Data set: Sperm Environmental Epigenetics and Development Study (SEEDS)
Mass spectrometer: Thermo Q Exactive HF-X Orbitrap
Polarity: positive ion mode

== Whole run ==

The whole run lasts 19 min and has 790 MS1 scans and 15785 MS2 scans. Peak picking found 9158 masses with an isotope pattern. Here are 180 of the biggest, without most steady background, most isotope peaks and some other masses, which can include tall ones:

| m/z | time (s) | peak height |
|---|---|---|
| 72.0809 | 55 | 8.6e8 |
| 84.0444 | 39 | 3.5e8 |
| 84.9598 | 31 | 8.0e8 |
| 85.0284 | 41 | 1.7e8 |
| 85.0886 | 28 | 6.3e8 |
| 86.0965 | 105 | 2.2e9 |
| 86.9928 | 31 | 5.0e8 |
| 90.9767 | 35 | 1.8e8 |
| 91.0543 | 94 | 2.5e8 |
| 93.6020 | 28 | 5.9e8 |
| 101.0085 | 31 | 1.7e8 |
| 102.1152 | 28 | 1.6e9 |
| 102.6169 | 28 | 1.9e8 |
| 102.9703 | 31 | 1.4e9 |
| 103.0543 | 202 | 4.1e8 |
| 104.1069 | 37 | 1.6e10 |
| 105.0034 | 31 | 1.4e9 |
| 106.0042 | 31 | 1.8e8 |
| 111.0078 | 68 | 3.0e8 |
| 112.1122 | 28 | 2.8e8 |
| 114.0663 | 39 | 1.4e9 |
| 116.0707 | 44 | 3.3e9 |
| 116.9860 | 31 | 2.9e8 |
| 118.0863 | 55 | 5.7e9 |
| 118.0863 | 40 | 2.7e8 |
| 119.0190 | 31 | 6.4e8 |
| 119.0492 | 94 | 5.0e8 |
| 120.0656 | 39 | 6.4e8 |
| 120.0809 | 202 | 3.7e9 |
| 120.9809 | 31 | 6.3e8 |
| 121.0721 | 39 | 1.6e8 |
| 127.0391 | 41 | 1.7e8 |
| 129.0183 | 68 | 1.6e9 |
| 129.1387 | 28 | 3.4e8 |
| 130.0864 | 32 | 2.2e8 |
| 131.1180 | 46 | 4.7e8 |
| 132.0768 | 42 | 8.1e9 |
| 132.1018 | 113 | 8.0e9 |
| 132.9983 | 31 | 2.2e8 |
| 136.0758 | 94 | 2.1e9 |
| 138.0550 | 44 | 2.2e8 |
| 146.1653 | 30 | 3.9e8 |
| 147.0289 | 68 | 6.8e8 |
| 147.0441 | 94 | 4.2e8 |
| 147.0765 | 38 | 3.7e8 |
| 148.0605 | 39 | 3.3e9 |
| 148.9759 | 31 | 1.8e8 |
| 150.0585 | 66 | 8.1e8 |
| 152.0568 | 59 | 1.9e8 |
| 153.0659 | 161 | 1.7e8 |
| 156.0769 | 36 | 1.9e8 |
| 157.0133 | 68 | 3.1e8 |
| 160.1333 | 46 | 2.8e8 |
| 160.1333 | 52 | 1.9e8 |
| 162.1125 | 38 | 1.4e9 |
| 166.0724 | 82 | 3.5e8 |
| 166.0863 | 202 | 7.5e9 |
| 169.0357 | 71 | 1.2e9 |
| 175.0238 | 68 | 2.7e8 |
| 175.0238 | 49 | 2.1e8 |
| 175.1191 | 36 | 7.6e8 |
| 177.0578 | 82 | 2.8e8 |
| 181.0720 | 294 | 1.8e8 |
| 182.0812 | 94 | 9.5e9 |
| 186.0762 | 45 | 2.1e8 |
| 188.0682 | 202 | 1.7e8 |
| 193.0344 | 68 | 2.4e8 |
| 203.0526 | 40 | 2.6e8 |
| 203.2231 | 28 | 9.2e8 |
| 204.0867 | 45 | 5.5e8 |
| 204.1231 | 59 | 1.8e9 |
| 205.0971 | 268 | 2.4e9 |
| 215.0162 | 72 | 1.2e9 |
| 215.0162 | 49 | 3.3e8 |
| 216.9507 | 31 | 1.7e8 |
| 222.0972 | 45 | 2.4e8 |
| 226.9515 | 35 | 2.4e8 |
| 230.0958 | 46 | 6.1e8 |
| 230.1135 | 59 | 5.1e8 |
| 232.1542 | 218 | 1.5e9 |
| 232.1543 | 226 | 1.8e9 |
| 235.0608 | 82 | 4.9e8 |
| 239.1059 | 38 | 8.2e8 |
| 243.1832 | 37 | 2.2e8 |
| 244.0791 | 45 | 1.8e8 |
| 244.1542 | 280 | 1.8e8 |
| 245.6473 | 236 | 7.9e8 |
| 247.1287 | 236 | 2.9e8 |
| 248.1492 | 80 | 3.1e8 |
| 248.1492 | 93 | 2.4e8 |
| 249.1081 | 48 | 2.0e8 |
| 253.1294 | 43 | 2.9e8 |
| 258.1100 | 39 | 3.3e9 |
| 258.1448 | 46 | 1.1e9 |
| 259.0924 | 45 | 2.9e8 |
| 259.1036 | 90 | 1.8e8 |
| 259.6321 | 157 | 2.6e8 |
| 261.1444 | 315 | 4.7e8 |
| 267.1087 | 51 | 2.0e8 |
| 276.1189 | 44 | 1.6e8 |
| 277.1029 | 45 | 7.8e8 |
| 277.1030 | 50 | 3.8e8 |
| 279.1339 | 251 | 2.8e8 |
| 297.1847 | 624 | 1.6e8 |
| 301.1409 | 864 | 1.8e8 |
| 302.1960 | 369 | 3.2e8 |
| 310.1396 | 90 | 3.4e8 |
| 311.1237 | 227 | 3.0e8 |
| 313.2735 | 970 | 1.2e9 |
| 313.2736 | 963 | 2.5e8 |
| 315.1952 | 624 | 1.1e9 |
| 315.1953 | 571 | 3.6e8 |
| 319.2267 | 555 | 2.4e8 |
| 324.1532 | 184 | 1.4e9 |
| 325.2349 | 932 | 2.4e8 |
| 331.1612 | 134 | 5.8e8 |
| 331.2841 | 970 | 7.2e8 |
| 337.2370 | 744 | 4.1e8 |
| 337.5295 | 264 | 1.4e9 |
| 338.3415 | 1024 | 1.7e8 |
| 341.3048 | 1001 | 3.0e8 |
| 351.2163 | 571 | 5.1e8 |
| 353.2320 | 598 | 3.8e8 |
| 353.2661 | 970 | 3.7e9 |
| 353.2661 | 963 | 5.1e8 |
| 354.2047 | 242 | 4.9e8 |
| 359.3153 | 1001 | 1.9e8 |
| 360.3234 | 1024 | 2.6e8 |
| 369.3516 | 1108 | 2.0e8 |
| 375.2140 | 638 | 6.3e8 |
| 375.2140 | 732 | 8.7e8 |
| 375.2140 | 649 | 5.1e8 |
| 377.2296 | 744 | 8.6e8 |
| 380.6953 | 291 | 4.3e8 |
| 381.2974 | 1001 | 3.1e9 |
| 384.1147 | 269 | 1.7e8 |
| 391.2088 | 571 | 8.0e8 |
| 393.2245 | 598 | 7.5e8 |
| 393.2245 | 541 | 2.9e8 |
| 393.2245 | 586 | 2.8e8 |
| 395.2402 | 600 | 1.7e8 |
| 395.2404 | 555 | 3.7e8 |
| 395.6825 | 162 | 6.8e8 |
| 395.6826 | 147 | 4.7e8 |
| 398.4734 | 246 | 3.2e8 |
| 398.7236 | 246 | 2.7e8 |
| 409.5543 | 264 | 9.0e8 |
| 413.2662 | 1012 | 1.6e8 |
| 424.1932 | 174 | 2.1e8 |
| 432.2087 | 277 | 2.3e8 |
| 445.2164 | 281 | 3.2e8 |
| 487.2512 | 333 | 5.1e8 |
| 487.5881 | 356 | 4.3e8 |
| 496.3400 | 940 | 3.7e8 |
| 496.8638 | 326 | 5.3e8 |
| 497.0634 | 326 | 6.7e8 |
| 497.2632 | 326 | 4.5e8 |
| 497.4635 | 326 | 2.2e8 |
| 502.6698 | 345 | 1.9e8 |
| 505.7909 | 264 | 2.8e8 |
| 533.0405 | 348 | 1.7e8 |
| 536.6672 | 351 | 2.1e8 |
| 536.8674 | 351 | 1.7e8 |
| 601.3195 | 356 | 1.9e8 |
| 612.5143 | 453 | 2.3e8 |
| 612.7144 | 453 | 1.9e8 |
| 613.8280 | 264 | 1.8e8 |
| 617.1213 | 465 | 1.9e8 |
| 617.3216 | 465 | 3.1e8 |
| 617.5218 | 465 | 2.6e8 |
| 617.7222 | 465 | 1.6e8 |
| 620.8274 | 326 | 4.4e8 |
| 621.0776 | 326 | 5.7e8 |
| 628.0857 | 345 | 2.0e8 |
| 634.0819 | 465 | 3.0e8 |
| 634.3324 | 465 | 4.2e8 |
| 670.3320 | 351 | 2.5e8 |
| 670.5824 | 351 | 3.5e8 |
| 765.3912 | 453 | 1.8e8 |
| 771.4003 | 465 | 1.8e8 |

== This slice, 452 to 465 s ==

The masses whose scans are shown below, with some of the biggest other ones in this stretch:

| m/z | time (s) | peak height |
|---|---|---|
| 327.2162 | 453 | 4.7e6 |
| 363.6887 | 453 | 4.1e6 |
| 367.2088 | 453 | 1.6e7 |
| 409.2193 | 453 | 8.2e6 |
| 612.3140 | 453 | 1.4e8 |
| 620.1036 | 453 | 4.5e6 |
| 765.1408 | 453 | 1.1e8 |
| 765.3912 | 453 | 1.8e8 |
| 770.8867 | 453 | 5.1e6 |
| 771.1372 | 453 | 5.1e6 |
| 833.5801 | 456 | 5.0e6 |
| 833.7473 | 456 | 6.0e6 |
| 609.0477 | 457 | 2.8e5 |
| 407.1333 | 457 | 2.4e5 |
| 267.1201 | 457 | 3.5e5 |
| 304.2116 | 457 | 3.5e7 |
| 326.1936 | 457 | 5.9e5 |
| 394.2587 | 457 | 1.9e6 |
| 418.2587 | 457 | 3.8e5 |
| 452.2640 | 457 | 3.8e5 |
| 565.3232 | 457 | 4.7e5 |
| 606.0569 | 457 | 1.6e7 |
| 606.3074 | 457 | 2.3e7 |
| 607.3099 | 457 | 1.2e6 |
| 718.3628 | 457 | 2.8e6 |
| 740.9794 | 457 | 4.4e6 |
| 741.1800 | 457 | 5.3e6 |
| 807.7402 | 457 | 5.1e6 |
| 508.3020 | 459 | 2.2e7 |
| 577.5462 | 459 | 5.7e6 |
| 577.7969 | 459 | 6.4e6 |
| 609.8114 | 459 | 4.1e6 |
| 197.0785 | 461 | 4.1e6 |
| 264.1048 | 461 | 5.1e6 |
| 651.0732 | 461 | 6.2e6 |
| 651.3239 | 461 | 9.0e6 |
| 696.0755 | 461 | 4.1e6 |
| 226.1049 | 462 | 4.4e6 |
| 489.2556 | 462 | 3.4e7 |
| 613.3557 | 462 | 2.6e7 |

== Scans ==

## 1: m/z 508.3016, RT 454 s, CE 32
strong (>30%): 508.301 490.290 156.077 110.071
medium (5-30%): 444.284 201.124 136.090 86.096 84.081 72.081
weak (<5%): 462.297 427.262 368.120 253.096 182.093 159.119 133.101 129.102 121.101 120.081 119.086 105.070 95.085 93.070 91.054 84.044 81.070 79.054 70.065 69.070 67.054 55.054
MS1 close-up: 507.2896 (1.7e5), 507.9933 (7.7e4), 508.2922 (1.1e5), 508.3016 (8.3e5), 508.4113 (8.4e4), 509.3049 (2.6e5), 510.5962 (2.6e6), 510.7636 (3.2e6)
Likely formula C26H41N3O7 ([M+H]+, ion C26H42N3O7+). Estimated probability 0.78.
Peak formulas, by exact mass: m/z 69.070 C5H9+; m/z 70.065 C4H8N+; m/z 72.081 C4H10N+; m/z 81.070 C6H9+; m/z 84.044 C4H6NO+; m/z 84.081 C5H10N+; m/z 86.096 C5H12N+; m/z 93.070 C7H9+; m/z 105.070 C8H9+; m/z 110.071 C5H8N3+; m/z 120.081 C8H10N+; m/z 121.101 C9H13+; m/z 129.102 C6H13N2O+; m/z 156.077 C6H10N3O2+; m/z 182.093 C8H12N3O2+; m/z 201.124 C9H17N2O3+; m/z 444.284 C22H40N2O7+•; m/z 462.297 C25H40N3O5+ (CH2O2 lost); m/z 490.290 C26H40N3O6+ (H2O lost); m/z 508.301 C26H42N3O7+ (precursor)

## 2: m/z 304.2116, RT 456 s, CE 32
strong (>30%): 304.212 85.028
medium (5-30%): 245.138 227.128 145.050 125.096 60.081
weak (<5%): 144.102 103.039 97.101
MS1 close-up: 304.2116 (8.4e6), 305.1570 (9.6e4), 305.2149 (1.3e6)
CAR 8:0;O, C15H29NO5, [M+H]+; acylcarnitine by its class-specific fragments.
Peak formulas, by exact mass: m/z 60.081 C3H10N+; m/z 85.028 C4H5O2+; m/z 97.101 C7H13+; m/z 103.039 C4H7O3+; m/z 125.096 C8H13O+; m/z 144.102 C7H14NO2+; m/z 145.050 C6H9O4+; m/z 227.128 C12H19O4+; m/z 245.138 C12H21O5+ (C3H9N lost); m/z 304.212 C15H30NO5+ (precursor)

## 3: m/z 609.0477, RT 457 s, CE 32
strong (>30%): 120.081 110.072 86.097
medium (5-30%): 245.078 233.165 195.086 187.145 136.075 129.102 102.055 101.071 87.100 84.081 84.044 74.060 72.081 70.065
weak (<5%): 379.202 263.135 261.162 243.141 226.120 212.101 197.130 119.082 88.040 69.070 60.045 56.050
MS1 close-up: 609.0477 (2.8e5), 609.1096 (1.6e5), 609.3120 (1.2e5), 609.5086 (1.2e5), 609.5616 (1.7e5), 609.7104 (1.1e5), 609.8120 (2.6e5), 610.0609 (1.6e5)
Ranked ion formulas (unconfirmed): C15H23N4O18P2+ 0.32. Fragments with one fitting formula: 136.075 C8H10NO+, 129.102 C6H13N2O+, 120.081 C8H10N+, 110.072 C5H8N3+, 102.055 C4H8NO2+, 101.071 C4H9N2O+, 86.097 C5H12N+, 84.081 C5H10N+, 84.044 C4H6NO+, 74.060 C3H8NO+, 72.081 C4H10N+, 70.065 C4H8N+. Possible markers: 136.075 (tyrosine immonium), 120.081 (phenylalanine immonium), 110.072 (histidine immonium). The spectrum may be mixed.

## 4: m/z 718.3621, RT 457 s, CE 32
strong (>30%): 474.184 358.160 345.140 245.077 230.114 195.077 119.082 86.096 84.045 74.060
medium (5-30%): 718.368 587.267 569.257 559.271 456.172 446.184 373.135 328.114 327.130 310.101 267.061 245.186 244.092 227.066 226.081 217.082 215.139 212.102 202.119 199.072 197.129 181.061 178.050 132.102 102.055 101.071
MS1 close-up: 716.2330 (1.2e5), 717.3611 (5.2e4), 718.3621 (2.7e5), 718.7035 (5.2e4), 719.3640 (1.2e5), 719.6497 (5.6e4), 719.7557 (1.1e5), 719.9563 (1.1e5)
Likely formula C30H51N7O13 ([M+H]+, ion C30H52N7O13+). Estimated probability 0.99. Class: Carboxylic acids and derivatives.
Peak formulas, by exact mass: m/z 74.060 C3H8NO+; m/z 84.045 C4H6NO+; m/z 86.096 C5H12N+; m/z 101.071 C4H9N2O+; m/z 102.055 C4H8NO2+; m/z 119.082 C4H11N2O2+; m/z 132.102 C6H14NO2+; m/z 178.050 C9H8NO3+; m/z 181.061 C8H9N2O3+; m/z 195.077 C9H11N2O3+; m/z 197.129 C10H17N2O2+; m/z 199.072 C8H11N2O4+; m/z 202.119 C8H16N3O3+; m/z 212.102 C9H14N3O3+; m/z 215.139 C10H19N2O3+; m/z 217.082 C8H13N2O5+; m/z 227.066 C9H11N2O5+; m/z 230.114 C9H16N3O4+; m/z 244.092 C9H14N3O5+; m/z 245.077 C9H13N2O6+; m/z 245.186 C12H25N2O3+; m/z 267.061 C11H11N2O6+; m/z 446.184 C12H28N7O11+; m/z 474.184 C18H28N5O10+; m/z 559.271 C23H39N6O10+; m/z 569.257 C24H37N6O10+; m/z 587.267 C24H39N6O11+; m/z 718.368 C30H52N7O13+ (precursor)

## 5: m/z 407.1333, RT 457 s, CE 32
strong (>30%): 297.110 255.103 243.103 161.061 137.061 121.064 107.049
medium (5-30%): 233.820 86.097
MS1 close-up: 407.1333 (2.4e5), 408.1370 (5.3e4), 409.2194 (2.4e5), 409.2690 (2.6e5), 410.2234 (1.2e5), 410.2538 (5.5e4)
Fragments with one fitting formula: 107.049 C7H7O+, 86.097 C5H12N+. Possible markers: 86.097 (leucine or isoleucine immonium).

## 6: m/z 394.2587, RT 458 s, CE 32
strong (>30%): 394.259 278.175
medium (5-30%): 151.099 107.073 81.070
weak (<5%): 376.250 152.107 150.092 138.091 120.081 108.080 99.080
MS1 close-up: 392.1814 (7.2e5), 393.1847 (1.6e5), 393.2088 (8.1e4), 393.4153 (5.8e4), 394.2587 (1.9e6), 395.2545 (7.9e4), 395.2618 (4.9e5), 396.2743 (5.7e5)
The ion is C22H36NO5+. Estimated probability 0.99.
Peak formulas, by exact mass: m/z 81.070 C6H9+; m/z 99.080 C6H11O+; m/z 107.073 C7H9N+•; m/z 108.080 C7H10N+; m/z 138.091 C8H12NO+; m/z 150.092 C9H12NO+; m/z 151.099 C9H13NO+•; m/z 152.107 C9H14NO+; m/z 278.175 C16H24NO3+; m/z 394.259 C22H36NO5+ (precursor)

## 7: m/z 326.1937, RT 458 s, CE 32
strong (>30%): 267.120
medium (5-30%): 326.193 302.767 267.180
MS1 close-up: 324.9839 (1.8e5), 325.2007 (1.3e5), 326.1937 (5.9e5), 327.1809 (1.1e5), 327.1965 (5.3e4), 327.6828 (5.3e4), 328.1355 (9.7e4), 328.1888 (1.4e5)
Appears at about the same time as scan 2, and the two masses fit one molecule, C15H29NO5, as [M+H]+ there and [M+Na]+ here. So this ion is probably C15H29NNaO5+.
Peak formulas, by exact mass: m/z 267.120 C12H20NaO5+ (C3H9N lost); m/z 326.193 C15H29NNaO5+ (precursor)

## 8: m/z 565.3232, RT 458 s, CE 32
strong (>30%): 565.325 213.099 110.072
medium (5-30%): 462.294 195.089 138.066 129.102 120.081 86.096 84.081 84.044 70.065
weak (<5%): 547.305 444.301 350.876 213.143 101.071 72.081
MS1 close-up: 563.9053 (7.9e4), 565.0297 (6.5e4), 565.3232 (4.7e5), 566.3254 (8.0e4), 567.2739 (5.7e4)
Ranked ion formulas (unconfirmed): C28H45N4O8+ 0.22. Fragments with one fitting formula: 138.066 C6H8N3O+, 129.102 C6H13N2O+, 120.081 C8H10N+, 110.072 C5H8N3+, 86.096 C5H12N+, 84.081 C5H10N+, 84.044 C4H6NO+, 70.065 C4H8N+. Possible markers: 110.072 (histidine immonium).

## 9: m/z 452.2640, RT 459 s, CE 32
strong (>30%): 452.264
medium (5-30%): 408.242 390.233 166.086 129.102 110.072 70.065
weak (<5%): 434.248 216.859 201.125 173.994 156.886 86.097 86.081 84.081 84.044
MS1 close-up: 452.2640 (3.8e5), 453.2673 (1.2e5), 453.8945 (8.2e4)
Tentative composition C24H38NO7+. This scan alone may not settle the call.

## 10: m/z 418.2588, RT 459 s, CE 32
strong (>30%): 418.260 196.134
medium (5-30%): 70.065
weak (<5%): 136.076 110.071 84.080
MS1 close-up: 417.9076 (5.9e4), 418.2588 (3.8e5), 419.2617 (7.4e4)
Fragments with one fitting formula: 70.065 C4H8N+. Possible markers: 70.065 (proline immonium).

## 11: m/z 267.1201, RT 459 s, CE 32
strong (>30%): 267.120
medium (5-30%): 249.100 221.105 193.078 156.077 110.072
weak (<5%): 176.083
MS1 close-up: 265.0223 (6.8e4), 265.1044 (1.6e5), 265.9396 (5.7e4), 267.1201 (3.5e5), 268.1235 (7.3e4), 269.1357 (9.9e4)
Tentative composition C12H20NaO5+. Another ion of the same compound would help confirm this.

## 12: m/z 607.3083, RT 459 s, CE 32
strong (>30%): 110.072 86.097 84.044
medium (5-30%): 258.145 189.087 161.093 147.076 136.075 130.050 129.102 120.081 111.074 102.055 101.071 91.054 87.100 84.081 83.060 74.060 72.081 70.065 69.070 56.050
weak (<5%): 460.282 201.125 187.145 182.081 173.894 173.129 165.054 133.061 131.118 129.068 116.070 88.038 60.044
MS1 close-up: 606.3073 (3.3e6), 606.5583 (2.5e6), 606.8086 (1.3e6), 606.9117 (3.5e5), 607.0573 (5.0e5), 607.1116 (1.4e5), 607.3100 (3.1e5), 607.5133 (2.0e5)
Ranked ion formulas (unconfirmed): C28H43N6O9+ 0.14. Fragments with one fitting formula: 161.093 C6H13N2O3+, 147.076 C5H11N2O3+, 130.050 C5H8NO3+, 129.102 C6H13N2O+, 120.081 C8H10N+, 110.072 C5H8N3+, 102.055 C4H8NO2+, 101.071 C4H9N2O+, 91.054 C7H7+, 86.097 C5H12N+, 84.081 C5H10N+, 84.044 C4H6NO+, 83.060 C4H7N2+, 74.060 C3H8NO+, 72.081 C4H10N+, 70.065 C4H8N+, 69.070 C5H9+, 56.050 C3H6N+. Possible markers: 120.081 (phenylalanine immonium), 110.072 (histidine immonium), 86.097 (leucine or isoleucine immonium). The spectrum may be mixed.

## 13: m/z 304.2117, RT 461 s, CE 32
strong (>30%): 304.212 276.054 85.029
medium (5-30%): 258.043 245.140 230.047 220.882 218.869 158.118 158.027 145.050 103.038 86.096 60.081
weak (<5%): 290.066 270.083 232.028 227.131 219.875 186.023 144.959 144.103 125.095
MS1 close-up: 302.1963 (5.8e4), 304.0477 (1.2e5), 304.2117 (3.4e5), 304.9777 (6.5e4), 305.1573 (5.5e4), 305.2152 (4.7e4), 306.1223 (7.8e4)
acylcarnitine; CAR 8:0;O; C15H29NO5; [M+H]+.
Peak formulas, by exact mass: m/z 60.081 C3H10N+; m/z 85.029 C4H5O2+; m/z 86.096 C5H12N+; m/z 103.038 C4H7O3+; m/z 125.095 C8H13O+; m/z 144.103 C7H14NO2+; m/z 145.050 C6H9O4+; m/z 158.118 C8H16NO2+; m/z 304.212 C15H30NO5+ (precursor)

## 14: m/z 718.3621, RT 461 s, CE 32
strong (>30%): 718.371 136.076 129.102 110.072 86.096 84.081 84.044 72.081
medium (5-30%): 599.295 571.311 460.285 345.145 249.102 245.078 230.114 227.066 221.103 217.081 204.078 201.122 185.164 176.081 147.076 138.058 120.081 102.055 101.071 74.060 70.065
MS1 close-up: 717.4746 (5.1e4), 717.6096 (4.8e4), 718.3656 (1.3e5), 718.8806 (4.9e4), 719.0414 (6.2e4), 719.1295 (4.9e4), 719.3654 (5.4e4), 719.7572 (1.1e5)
Likely formula C30H51N7O13 ([M+H]+, ion C30H52N7O13+). Estimated probability 0.91. Class: Carboxylic acids and derivatives. This scan alone may not settle the call.
Peak formulas, by exact mass: m/z 70.065 C4H8N+; m/z 72.081 C4H10N+; m/z 74.060 C3H8NO+; m/z 84.044 C4H6NO+; m/z 84.081 C5H10N+; m/z 86.096 C5H12N+; m/z 101.071 C4H9N2O+; m/z 102.055 C4H8NO2+; m/z 110.072 C5H8N3+; m/z 120.081 C8H10N+; m/z 129.102 C6H13N2O+; m/z 136.076 C8H10NO+; m/z 147.076 C5H11N2O3+; m/z 176.081 C7H8N6+•; m/z 204.078 C12H12O3+•; m/z 217.081 C8H13N2O5+; m/z 227.066 C9H11N2O5+; m/z 230.114 C9H16N3O4+; m/z 249.102 C16H13N2O+

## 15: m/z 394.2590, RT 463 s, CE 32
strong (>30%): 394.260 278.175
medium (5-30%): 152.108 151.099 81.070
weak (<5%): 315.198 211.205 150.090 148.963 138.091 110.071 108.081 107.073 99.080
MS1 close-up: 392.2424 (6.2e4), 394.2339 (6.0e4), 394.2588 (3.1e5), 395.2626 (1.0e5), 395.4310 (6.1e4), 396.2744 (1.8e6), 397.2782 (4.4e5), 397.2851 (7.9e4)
The ion is C22H36NO5+. Estimated probability 0.99.
Peak formulas, by exact mass: m/z 81.070 C6H9+; m/z 99.080 C6H11O+; m/z 107.073 C7H9N+•; m/z 108.081 C7H10N+; m/z 138.091 C8H12NO+; m/z 151.099 C9H13NO+•; m/z 152.108 C9H14NO+; m/z 211.205 C14H27O+; m/z 278.175 C16H24NO3+; m/z 394.260 C22H36NO5+ (precursor)

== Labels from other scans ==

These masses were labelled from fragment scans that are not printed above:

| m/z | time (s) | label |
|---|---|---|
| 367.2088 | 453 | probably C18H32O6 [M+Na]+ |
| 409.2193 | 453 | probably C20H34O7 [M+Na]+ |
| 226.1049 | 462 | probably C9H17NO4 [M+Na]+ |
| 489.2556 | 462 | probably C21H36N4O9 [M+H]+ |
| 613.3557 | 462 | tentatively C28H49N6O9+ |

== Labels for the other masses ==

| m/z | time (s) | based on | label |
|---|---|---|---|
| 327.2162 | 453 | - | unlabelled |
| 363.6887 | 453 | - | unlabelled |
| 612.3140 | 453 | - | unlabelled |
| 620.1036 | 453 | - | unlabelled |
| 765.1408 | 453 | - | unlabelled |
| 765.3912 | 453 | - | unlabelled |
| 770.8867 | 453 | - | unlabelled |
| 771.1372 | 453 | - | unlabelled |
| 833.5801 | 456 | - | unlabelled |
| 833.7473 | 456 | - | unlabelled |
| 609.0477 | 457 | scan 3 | unlabelled |
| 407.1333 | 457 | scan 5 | unlabelled |
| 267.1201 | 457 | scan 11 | tentatively C12H20NaO5+ |
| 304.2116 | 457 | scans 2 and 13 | CAR 8:0;O, C15H29NO5 [M+H]+ |
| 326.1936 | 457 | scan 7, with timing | probably [M+Na]+ of the molecule that gives 304.2116 (CAR 8:0;O) |
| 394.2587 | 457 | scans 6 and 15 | C22H36NO5+ |
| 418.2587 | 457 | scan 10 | unlabelled |
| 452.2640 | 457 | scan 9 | tentatively C24H38NO7+ |
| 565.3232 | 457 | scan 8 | unlabelled |
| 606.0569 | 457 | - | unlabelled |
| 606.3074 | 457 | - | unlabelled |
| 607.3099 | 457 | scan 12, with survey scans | probably an isotope peak of 606.3074 |
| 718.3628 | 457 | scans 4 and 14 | probably C30H51N7O13 [M+H]+ |
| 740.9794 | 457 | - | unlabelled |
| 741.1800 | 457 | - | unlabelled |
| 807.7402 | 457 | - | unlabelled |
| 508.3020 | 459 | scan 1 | probably C26H41N3O7 [M+H]+ |
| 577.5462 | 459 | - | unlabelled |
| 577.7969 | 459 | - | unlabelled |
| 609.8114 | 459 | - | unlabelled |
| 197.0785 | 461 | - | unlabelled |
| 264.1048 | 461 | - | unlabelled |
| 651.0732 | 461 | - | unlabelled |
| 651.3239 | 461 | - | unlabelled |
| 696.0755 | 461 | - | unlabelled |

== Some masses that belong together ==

- At 457 s, 2 masses probably come from one molecule, CAR 8:0;O (C15H29NO5): 304.2116 [M+H]+ and 326.1936 [M+Na]+.